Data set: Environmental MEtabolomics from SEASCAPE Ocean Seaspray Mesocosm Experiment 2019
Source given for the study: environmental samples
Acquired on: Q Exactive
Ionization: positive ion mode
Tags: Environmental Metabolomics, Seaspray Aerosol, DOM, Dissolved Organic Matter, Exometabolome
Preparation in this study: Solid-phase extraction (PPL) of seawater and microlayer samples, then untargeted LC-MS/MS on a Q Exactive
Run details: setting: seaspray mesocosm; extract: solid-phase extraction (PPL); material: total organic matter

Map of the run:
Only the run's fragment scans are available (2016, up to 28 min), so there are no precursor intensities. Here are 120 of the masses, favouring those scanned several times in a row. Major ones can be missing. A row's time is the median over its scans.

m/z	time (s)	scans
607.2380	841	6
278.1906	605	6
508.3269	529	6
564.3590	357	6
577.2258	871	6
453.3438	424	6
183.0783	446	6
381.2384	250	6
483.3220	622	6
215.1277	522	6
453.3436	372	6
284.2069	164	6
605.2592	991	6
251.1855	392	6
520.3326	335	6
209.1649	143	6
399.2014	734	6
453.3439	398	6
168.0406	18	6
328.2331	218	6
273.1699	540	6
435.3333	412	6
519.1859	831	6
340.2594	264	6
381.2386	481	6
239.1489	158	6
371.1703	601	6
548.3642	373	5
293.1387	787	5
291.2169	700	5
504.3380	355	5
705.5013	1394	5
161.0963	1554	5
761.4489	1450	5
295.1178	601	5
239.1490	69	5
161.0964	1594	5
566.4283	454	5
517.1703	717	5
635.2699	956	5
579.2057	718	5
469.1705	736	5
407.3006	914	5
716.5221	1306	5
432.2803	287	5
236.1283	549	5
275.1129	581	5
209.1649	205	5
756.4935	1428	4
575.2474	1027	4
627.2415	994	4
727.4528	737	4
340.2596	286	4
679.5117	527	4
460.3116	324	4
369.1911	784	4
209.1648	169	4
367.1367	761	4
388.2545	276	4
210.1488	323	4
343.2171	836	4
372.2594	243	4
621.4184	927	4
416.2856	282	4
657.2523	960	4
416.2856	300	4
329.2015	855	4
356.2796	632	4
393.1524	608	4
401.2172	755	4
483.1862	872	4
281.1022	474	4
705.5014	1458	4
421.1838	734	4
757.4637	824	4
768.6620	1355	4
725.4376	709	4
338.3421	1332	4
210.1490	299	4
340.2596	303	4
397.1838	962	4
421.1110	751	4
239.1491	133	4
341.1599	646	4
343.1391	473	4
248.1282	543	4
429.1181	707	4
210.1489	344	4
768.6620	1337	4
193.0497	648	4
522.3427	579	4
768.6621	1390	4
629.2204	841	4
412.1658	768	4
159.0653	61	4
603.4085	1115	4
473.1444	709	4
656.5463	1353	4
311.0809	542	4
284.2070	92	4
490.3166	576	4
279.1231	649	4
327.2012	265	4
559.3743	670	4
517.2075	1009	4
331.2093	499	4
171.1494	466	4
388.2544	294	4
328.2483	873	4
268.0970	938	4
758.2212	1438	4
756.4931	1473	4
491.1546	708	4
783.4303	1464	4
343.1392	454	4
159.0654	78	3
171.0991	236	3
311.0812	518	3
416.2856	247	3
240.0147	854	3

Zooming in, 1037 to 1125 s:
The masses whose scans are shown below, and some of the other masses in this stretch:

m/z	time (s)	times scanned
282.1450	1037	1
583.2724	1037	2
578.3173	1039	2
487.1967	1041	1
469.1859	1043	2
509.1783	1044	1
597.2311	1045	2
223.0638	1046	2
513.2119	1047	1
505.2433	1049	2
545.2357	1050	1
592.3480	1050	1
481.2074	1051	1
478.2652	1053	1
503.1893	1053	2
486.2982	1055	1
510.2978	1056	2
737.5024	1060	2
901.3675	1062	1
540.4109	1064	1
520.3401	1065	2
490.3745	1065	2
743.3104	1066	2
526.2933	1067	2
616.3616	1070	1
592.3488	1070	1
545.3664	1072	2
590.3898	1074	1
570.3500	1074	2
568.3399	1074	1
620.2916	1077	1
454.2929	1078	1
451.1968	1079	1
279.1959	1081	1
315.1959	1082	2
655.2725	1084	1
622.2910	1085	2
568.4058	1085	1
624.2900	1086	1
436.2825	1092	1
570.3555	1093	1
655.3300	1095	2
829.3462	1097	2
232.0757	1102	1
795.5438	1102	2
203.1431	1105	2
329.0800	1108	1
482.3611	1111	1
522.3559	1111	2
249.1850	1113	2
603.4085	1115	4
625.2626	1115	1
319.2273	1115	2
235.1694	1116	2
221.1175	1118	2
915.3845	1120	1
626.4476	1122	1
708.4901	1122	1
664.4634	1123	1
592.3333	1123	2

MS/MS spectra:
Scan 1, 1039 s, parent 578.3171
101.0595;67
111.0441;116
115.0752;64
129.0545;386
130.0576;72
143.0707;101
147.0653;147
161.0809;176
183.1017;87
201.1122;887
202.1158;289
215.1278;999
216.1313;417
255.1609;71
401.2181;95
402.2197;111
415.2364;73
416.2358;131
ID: C27H48NO12+; most likely C27H44O12 as [M+NH4]+. No structure assigned.
Peak formulas, by exact mass: 101.0595 C5H9O2+ | 111.0441 C6H7O2+ | 115.0752 C6H11O2+ | 129.0545 C6H9O3+ | 143.0707 C7H11O3+ | 147.0653 C6H11O4+ | 161.0809 C7H13O4+ | 183.1017 C10H15O3+ | 201.1122 C10H17O4+ | 215.1278 C11H19O4+ | 401.2181 C20H33O8+

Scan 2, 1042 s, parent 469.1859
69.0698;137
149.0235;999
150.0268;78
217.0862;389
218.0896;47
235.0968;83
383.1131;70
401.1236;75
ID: Tentative composition C26H29O8+.
Peak formulas, by exact mass: 69.0698 C5H9+ | 149.0235 C8H5O3+ | 217.0862 C13H13O3+ | 235.0968 C13H15O4+ | 383.1131 C21H19O7+ loss of C5H10O | 401.1236 C21H21O8+ loss of C5H8

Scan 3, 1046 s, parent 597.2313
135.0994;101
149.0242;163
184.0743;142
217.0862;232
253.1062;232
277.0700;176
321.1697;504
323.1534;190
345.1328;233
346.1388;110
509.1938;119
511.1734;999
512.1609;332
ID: C30H38NaO11+; most likely C30H38O11 as [M+Na]+. No structure assigned. This ion alone may not settle the call.
Peak formulas, by exact mass: 149.0242 C8H5O3+ | 217.0862 C13H13O3+ | 253.1062 C13H17O5+ | 277.0700 C14H13O6+ | 321.1697 C18H25O5+ | 345.1328 C19H21O6+

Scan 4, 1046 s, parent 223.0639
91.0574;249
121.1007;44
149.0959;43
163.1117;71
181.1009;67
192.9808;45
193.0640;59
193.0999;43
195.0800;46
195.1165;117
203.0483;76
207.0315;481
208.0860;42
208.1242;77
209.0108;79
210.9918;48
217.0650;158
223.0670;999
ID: Unknown.

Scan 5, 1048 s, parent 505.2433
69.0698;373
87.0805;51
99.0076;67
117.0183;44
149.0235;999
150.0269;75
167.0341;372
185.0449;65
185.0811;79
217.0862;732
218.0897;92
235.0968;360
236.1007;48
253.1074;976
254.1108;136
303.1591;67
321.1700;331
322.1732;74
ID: Tentative composition C27H37O9+.
Peak formulas, by exact mass: 69.0698 C5H9+ | 87.0805 C5H11O+ | 99.0076 C4H3O3+ | 117.0183 C4H5O4+ | 149.0235 C8H5O3+ | 167.0341 C8H7O4+ | 185.0449 C8H9O5+ | 185.0811 C9H13O4+ | 217.0862 C13H13O3+ | 235.0968 C13H15O4+ | 253.1074 C13H17O5+ | 303.1591 C18H23O4+ | 321.1700 C18H25O5+

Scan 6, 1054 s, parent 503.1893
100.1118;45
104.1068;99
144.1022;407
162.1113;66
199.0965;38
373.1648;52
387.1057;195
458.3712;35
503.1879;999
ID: Tentative composition C24H32NaO10+. This scan alone may not settle the call.

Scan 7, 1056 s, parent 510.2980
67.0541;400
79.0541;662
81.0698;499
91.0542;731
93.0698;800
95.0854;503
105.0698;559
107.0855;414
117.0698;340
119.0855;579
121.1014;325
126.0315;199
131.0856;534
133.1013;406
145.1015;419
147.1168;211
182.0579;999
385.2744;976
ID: C27H45NO6P+; most likely C27H44NO6P as [M+H]+. No structure assigned.
Peak formulas, by exact mass: 67.0541 C5H7+ | 79.0541 C6H7+ | 81.0698 C6H9+ | 91.0542 C7H7+ | 93.0698 C7H9+ | 95.0854 C7H11+ | 105.0698 C8H9+ | 107.0855 C8H11+ | 117.0698 C9H9+ | 119.0855 C9H11+ | 121.1014 C9H13+ | 126.0315 C2H9NO3P+ | 131.0856 C10H11+ | 133.1013 C10H13+ | 145.1015 C11H13+ | 147.1168 C11H15+ | 182.0579 C5H13NO4P+ | 385.2744 C25H37O3+

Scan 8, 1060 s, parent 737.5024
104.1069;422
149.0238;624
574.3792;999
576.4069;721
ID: Tentative composition C36H74NaO13+. This ion alone may not settle the call.

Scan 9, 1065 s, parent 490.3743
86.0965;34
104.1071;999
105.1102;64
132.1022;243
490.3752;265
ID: [M+H]+ of C26H51NO7; probably LDGCC 16:0, CCCCCCCCCCCCCCCC(=O)OCC(O)COC(OCC[N+](C)(C)C)C(=O)[O-] or a near isomer.
Peak formulas, by exact mass: 104.1071 C5H14NO+ | 132.1022 C6H14NO2+ | 490.3752 precursor

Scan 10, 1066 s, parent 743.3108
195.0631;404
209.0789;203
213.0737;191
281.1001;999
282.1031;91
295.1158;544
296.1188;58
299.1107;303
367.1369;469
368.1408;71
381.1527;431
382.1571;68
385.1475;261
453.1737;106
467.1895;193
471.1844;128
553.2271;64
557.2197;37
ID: C33H52NaO17+; most likely C33H52O17 as [M+Na]+. No structure assigned.
Chance of each structure for C33H52O17 [M+Na]+: COC(=O)CC(C)OC(=O)CC(C)OC(=O)CC(C)OC(=O)CC(C)OC(=O)CC(C)OC(=O)CC(C)OC(=O)CC(C)OC(=O)CC(C)O (in silico), p=0.16 | not listed, p=0.84
Peak formulas, by exact mass: 195.0631 C8H12NaO4+ | 209.0789 C9H14NaO4+ | 213.0737 C8H14NaO5+ | 281.1001 C12H18NaO6+ | 295.1158 C13H20NaO6+ | 299.1107 C12H20NaO7+ | 367.1369 C16H24NaO8+ | 381.1527 C17H26NaO8+ | 385.1475 C16H26NaO9+ | 453.1737 C20H30NaO10+ | 467.1895 C21H32NaO10+ | 471.1844 C20H32NaO11+

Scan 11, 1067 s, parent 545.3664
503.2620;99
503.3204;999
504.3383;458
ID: C27H54NaO9+; most likely C27H54O9 as [M+Na]+. No structure assigned. This ion alone may not settle the call.
Peak formulas, by exact mass: 503.3204 C24H48NaO9+ loss of C3H6

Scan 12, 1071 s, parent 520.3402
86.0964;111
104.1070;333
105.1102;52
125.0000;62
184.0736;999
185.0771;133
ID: Fragments are those of a lysophosphatidylcholine. Mass fits LPC 18:2, C26H50NO7P, as [M+H]+.
Peak formulas, by exact mass: 86.0964 C5H12N+ | 104.1070 C5H14NO+ | 125.0000 C2H6O4P+ | 184.0736 C5H15NO4P+

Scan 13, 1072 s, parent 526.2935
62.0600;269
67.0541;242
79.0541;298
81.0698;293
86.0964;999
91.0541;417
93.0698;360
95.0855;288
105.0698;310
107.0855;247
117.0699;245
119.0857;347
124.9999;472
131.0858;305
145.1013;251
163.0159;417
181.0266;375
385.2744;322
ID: Composition C27H45NO7P+; not identified further. Likely class: Glycerophospholipids.
Peak formulas, by exact mass: 62.0600 C2H8NO+ | 67.0541 C5H7+ | 79.0541 C6H7+ | 81.0698 C6H9+ | 86.0964 C5H12N+ | 91.0541 C7H7+ | 93.0698 C7H9+ | 95.0855 C7H11+ | 105.0698 C8H9+ | 107.0855 C8H11+ | 117.0699 C9H9+ | 119.0857 C9H11+ | 124.9999 C2H6O4P+ | 131.0858 C10H11+ | 145.1013 C11H13+ | 163.0159 C5H8O4P+ | 181.0266 C5H10O5P+ | 385.2744 C25H37O3+

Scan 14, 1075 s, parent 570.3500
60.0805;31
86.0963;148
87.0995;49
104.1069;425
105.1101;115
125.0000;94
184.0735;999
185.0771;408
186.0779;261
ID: By mass alone: 104.1069 C5H14NO+, 86.0963 C5H12N+.

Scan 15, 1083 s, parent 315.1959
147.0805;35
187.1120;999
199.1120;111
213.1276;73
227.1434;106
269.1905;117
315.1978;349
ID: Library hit: 1,4a-dimethyl-9-oxo-7-propan-2-yl-3,4,10,10a-tetrahydro-2H-phenanthrene-1-carboxylic acid; C20H26O3; [M+H]+; c1cc2c(cc1C(C)C)C(=O)CC1C(C)(C(=O)O)CCCC21C.
Peak formulas, by exact mass: 147.0805 C10H11O+ | 187.1120 C13H15O+ | 199.1120 C14H15O+ | 213.1276 C15H17O+ | 227.1434 C16H19O+ loss of C4H8O2 | 269.1905 C19H25O+ loss of CH2O2 | 315.1978 precursor

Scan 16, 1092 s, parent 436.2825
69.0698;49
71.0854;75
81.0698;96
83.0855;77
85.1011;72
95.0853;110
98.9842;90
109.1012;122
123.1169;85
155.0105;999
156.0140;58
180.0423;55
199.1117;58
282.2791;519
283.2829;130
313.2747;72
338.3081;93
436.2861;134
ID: Likely the lipid LPE 16:0 (C21H44NO7P, [M+H-H2O]+).
Peak formulas, by exact mass: 69.0698 C5H9+ | 71.0854 C5H11+ | 81.0698 C6H9+ | 83.0855 C6H11+ | 85.1011 C6H13+ | 95.0853 C7H11+ | 98.9842 H4O4P+ | 109.1012 C8H13+ | 123.1169 C9H15+ | 155.0105 C3H8O5P+ | 180.0423 C5H11NO4P+ | 199.1117 C14H15O+ | 282.2791 C18H36NO+ | 313.2747 C19H37O3+ | 436.2861 precursor

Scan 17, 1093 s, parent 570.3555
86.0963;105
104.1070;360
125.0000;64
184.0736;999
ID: Level 3: LPC 22:5 | C30H52NO7P | [M+H]+.
Peak formulas, by exact mass: 86.0963 C5H12N+ | 104.1070 C5H14NO+ | 125.0000 C2H6O4P+ | 184.0736 C5H15NO4P+

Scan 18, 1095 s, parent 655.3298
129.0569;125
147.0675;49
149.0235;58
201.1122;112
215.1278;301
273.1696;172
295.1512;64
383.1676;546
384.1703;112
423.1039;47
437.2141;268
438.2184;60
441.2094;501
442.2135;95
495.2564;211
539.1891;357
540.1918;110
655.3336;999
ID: C31H52NaO13+; most likely C31H52O13 as [M+Na]+. No structure assigned.
Peak formulas, by exact mass: 149.0235 C8H5O3+ | 201.1122 C10H17O4+ | 215.1278 C11H19O4+ | 273.1696 C14H25O5+ | 295.1512 C14H24NaO5+ | 383.1676 C17H28NaO8+ | 437.2141 C21H34NaO8+ | 441.2094 C20H34NaO9+ | 495.2564 C24H40NaO9+ | 655.3336 precursor

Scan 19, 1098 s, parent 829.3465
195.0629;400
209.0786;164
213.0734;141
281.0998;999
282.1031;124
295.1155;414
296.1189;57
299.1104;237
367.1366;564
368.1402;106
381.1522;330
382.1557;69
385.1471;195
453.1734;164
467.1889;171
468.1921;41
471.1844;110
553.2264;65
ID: Tentative composition C37H58NaO19+.
Peak formulas, by exact mass: 195.0629 C8H12NaO4+ | 209.0786 C9H14NaO4+ | 213.0734 C8H14NaO5+ | 281.0998 C12H18NaO6+ | 295.1155 C13H20NaO6+ | 299.1104 C12H20NaO7+ | 367.1366 C16H24NaO8+ | 381.1522 C17H26NaO8+ | 385.1471 C16H26NaO9+ | 453.1734 C20H30NaO10+ | 467.1889 C21H32NaO10+ | 471.1844 C20H32NaO11+

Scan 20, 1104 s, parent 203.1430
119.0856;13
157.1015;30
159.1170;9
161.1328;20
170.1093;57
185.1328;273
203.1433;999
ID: Composition C14H19O+; not identified further.
Peak formulas, by exact mass: 119.0856 C9H11+ loss of C5H8O | 157.1015 C12H13+ loss of C2H6O | 161.1328 C12H17+ loss of C2H2O | 170.1093 C13H14+• | 185.1328 C14H17+ loss of H2O | 203.1433 precursor

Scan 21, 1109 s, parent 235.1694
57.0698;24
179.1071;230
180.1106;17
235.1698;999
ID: Best structure, with high confidence: 3,5-Ditert-butyl-4-hydroxybenzaldehyde, CC(C)(C)c1cc(C=O)cc(C(C)(C)C)c1O (C15H22O2, [M+H]+).
Chance of each structure for C15H22O2 [M+H]+: 3,5-Ditert-butyl-4-hydroxybenzaldehyde, CC(C)(C)c1cc(C=O)cc(C(C)(C)C)c1O, p=0.91 | 3,5-Di-tert-butylsalicylaldehyde, CC(C)(C)c1cc(C=O)c(O)c(C(C)(C)C)c1, p=0.05 | not listed, p=0.04
Peak formulas, by exact mass: 57.0698 C4H9+ from *C(C)(C)C | 179.1071 C11H15O2+ from *c1cc(C=O)cc(C(C)(C)C)c1O | 235.1698 precursor

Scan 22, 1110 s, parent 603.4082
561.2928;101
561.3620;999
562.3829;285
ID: Composition C30H60NaO10+; not identified further. This ion alone may not settle the call.
Peak formulas, by exact mass: 561.3620 C27H54NaO10+ loss of C3H6

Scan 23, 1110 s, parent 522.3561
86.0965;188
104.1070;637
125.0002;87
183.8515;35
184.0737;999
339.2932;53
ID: [M+H]+ of LPC 18:1, C26H52NO7P (rule-based lipid annotation).
Peak formulas, by exact mass: 86.0965 C5H12N+ | 104.1070 C5H14NO+ | 125.0002 C2H6O4P+ | 184.0737 C5H15NO4P+

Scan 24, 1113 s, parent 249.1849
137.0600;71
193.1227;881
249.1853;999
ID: Likely 3',5'-Bis(tert-butyl)-4'-hydroxyacetophenone, CC(=O)c1cc(C(C)(C)C)c(O)c(C(C)(C)C)c1 (C16H24O2, [M+H]+).
Chance of each structure for C16H24O2 [M+H]+: 3',5'-Bis(tert-butyl)-4'-hydroxyacetophenone, CC(=O)c1cc(C(C)(C)C)c(O)c(C(C)(C)C)c1, p=0.85 | 1-(3,5-dibutyl-4-hydroxyphenyl)ethanone, CCCCc1cc(C(C)=O)cc(CCCC)c1O, p=0.04 | not listed, p=0.11
Peak formulas, by exact mass: 137.0600 C8H9O2+ | 193.1227 C12H17O2+ from *c1cc(C(C)=O)cc(C(C)(C)C)c1O | 249.1853 precursor

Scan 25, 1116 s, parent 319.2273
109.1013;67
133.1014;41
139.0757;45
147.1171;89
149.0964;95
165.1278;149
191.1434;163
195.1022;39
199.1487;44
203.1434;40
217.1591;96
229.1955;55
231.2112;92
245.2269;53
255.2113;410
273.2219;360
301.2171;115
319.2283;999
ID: C20H31O3+; most likely C20H30O3 as [M+H]+. No structure assigned.
Peak formulas, by exact mass: 109.1013 C8H13+ | 133.1014 C10H13+ | 139.0757 C8H11O2+ | 147.1171 C11H15+ | 149.0964 C10H13O+ | 165.1278 C11H17O+ | 191.1434 C13H19O+ | 195.1022 C11H15O3+ | 199.1487 C15H19+ | 203.1434 C14H19O+ | 217.1591 C15H21O+ | 229.1955 C17H25+ loss of C3H6O3 | 231.2112 C17H27+ loss of C3H4O3 | 245.2269 C18H29+ loss of C2H2O3 | 255.2113 C19H27+ loss of CH2O2 + H2O | 273.2219 C19H29O+ loss of CH2O2 | 301.2171 C20H29O2+ loss of H2O | 319.2283 precursor

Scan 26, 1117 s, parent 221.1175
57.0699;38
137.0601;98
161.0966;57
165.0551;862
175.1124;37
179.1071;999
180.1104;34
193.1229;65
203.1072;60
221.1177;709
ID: Composition C13H17O3+; not identified further.
Peak formulas, by exact mass: 137.0601 C8H9O2+ loss of C5H8O | 161.0966 C11H13O+ loss of C2H4O2 | 165.0551 C9H9O3+ loss of C4H8 | 179.1071 C11H15O2+ loss of C2H2O | 193.1229 C12H17O2+ loss of CO | 203.1072 C13H15O2+ loss of H2O | 221.1177 precursor

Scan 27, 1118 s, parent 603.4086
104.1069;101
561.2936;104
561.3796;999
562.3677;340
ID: Tentative composition C32H59O10+. This scan alone may not settle the call.

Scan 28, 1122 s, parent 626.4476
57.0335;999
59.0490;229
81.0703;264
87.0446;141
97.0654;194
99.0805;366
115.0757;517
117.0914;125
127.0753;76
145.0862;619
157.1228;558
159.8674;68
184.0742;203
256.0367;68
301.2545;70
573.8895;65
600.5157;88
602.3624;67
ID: C31H64NO11+; most likely C31H60O11 as [M+NH4]+. No structure assigned.
Peak formulas, by exact mass: 57.0335 C3H5O+ | 59.0490 C3H7O+ | 81.0703 C6H9+ | 87.0446 C4H7O2+ | 97.0654 C6H9O+ | 99.0805 C6H11O+ | 115.0757 C6H11O2+ | 117.0914 C6H13O2+ | 127.0753 C7H11O2+ | 145.0862 C7H13O3+ | 157.1228 C9H17O2+

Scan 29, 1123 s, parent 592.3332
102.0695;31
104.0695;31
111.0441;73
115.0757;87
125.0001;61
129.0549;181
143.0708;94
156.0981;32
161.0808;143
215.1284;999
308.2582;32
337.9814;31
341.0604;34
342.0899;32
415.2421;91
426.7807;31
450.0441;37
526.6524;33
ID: C28H50NO12+; most likely C28H46O12 as [M+NH4]+. No structure assigned.
Peak formulas, by exact mass: 111.0441 C6H7O2+ | 115.0757 C6H11O2+ | 129.0549 C6H9O3+ | 143.0708 C7H11O3+ | 161.0808 C7H13O4+ | 215.1284 C11H19O4+

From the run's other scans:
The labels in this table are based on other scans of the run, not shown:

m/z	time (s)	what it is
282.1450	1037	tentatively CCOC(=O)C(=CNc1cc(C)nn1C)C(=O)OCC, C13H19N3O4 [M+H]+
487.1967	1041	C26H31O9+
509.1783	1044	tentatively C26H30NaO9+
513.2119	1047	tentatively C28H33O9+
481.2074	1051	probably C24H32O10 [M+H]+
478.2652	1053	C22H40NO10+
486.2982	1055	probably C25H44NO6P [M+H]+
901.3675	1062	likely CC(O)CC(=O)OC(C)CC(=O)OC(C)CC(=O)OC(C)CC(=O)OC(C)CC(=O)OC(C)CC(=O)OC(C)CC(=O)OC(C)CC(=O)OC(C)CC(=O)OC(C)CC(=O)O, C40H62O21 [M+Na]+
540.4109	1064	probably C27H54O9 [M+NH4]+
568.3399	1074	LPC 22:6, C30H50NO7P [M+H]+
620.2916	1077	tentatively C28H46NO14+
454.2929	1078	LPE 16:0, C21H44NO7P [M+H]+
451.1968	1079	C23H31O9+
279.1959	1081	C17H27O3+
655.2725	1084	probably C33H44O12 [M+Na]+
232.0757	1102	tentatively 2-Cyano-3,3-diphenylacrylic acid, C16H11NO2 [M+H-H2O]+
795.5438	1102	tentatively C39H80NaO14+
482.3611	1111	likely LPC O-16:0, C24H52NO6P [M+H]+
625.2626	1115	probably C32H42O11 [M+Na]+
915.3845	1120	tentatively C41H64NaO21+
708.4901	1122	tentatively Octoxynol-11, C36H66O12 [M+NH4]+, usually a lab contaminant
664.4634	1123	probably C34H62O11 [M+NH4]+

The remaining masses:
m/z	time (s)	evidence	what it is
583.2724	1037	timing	probably [M+Na]+ of the molecule that gives 578.3173 (C27H44O12)
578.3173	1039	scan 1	probably C27H44O12 [M+NH4]+
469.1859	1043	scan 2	tentatively C26H29O8+
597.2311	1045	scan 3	probably C30H38O11 [M+Na]+
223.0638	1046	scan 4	unknown
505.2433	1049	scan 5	tentatively C27H37O9+
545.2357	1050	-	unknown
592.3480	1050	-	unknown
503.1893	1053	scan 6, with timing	probably [M+Na]+ of the molecule that gives 481.2074 (C24H32O10)
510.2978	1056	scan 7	probably C27H44NO6P [M+H]+
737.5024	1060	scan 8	tentatively C36H74NaO13+
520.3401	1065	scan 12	LPC 18:2, C26H50NO7P [M+H]+
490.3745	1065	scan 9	likely LDGCC 16:0 or an isomer, C26H51NO7 [M+H]+
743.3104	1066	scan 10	probably C33H52O17 [M+Na]+
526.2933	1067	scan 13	C27H45NO7P+
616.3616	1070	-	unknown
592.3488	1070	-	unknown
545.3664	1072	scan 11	probably C27H54O9 [M+Na]+
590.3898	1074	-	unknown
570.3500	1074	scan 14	unknown
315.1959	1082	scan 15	putatively 1,4a-dimethyl-9-oxo-7-propan-2-yl-3,4,10,10a-tetrahydro-2H-phenanthrene-1-carboxylic acid, C20H26O3 [M+H]+
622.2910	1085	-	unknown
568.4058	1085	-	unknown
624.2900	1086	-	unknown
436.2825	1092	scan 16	likely LPE 16:0, C21H44NO7P [M+H-H2O]+
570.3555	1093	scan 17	LPC 22:5, C30H52NO7P [M+H]+
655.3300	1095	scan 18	probably C31H52O13 [M+Na]+
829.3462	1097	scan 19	tentatively C37H58NaO19+
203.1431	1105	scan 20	C14H19O+
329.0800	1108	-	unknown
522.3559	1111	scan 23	LPC 18:1, C26H52NO7P [M+H]+
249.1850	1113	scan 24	likely 3',5'-Bis(tert-butyl)-4'-hydroxyacetophenone, C16H24O2 [M+H]+, usually a lab contaminant
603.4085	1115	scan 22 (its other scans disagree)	probably C30H60NaO10+
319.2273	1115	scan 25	probably C20H30O3 [M+H]+
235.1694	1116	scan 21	3,5-Ditert-butyl-4-hydroxybenzaldehyde, C15H22O2 [M+H]+, usually a lab contaminant
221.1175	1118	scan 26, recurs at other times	C13H17O3+ (perhaps background, or a peak's tail)
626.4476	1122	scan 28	probably C31H60O11 [M+NH4]+
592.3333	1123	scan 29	probably C28H46O12 [M+NH4]+

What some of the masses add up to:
- At 1039 s, 2 masses probably come from one molecule, C27H44O12: 578.3173 [M+NH4]+ and 583.2724 [M+Na]+.
- At 1051 s, 2 masses probably come from one molecule, C24H32O10: 481.2074 [M+H]+ and 503.1893 [M+Na]+.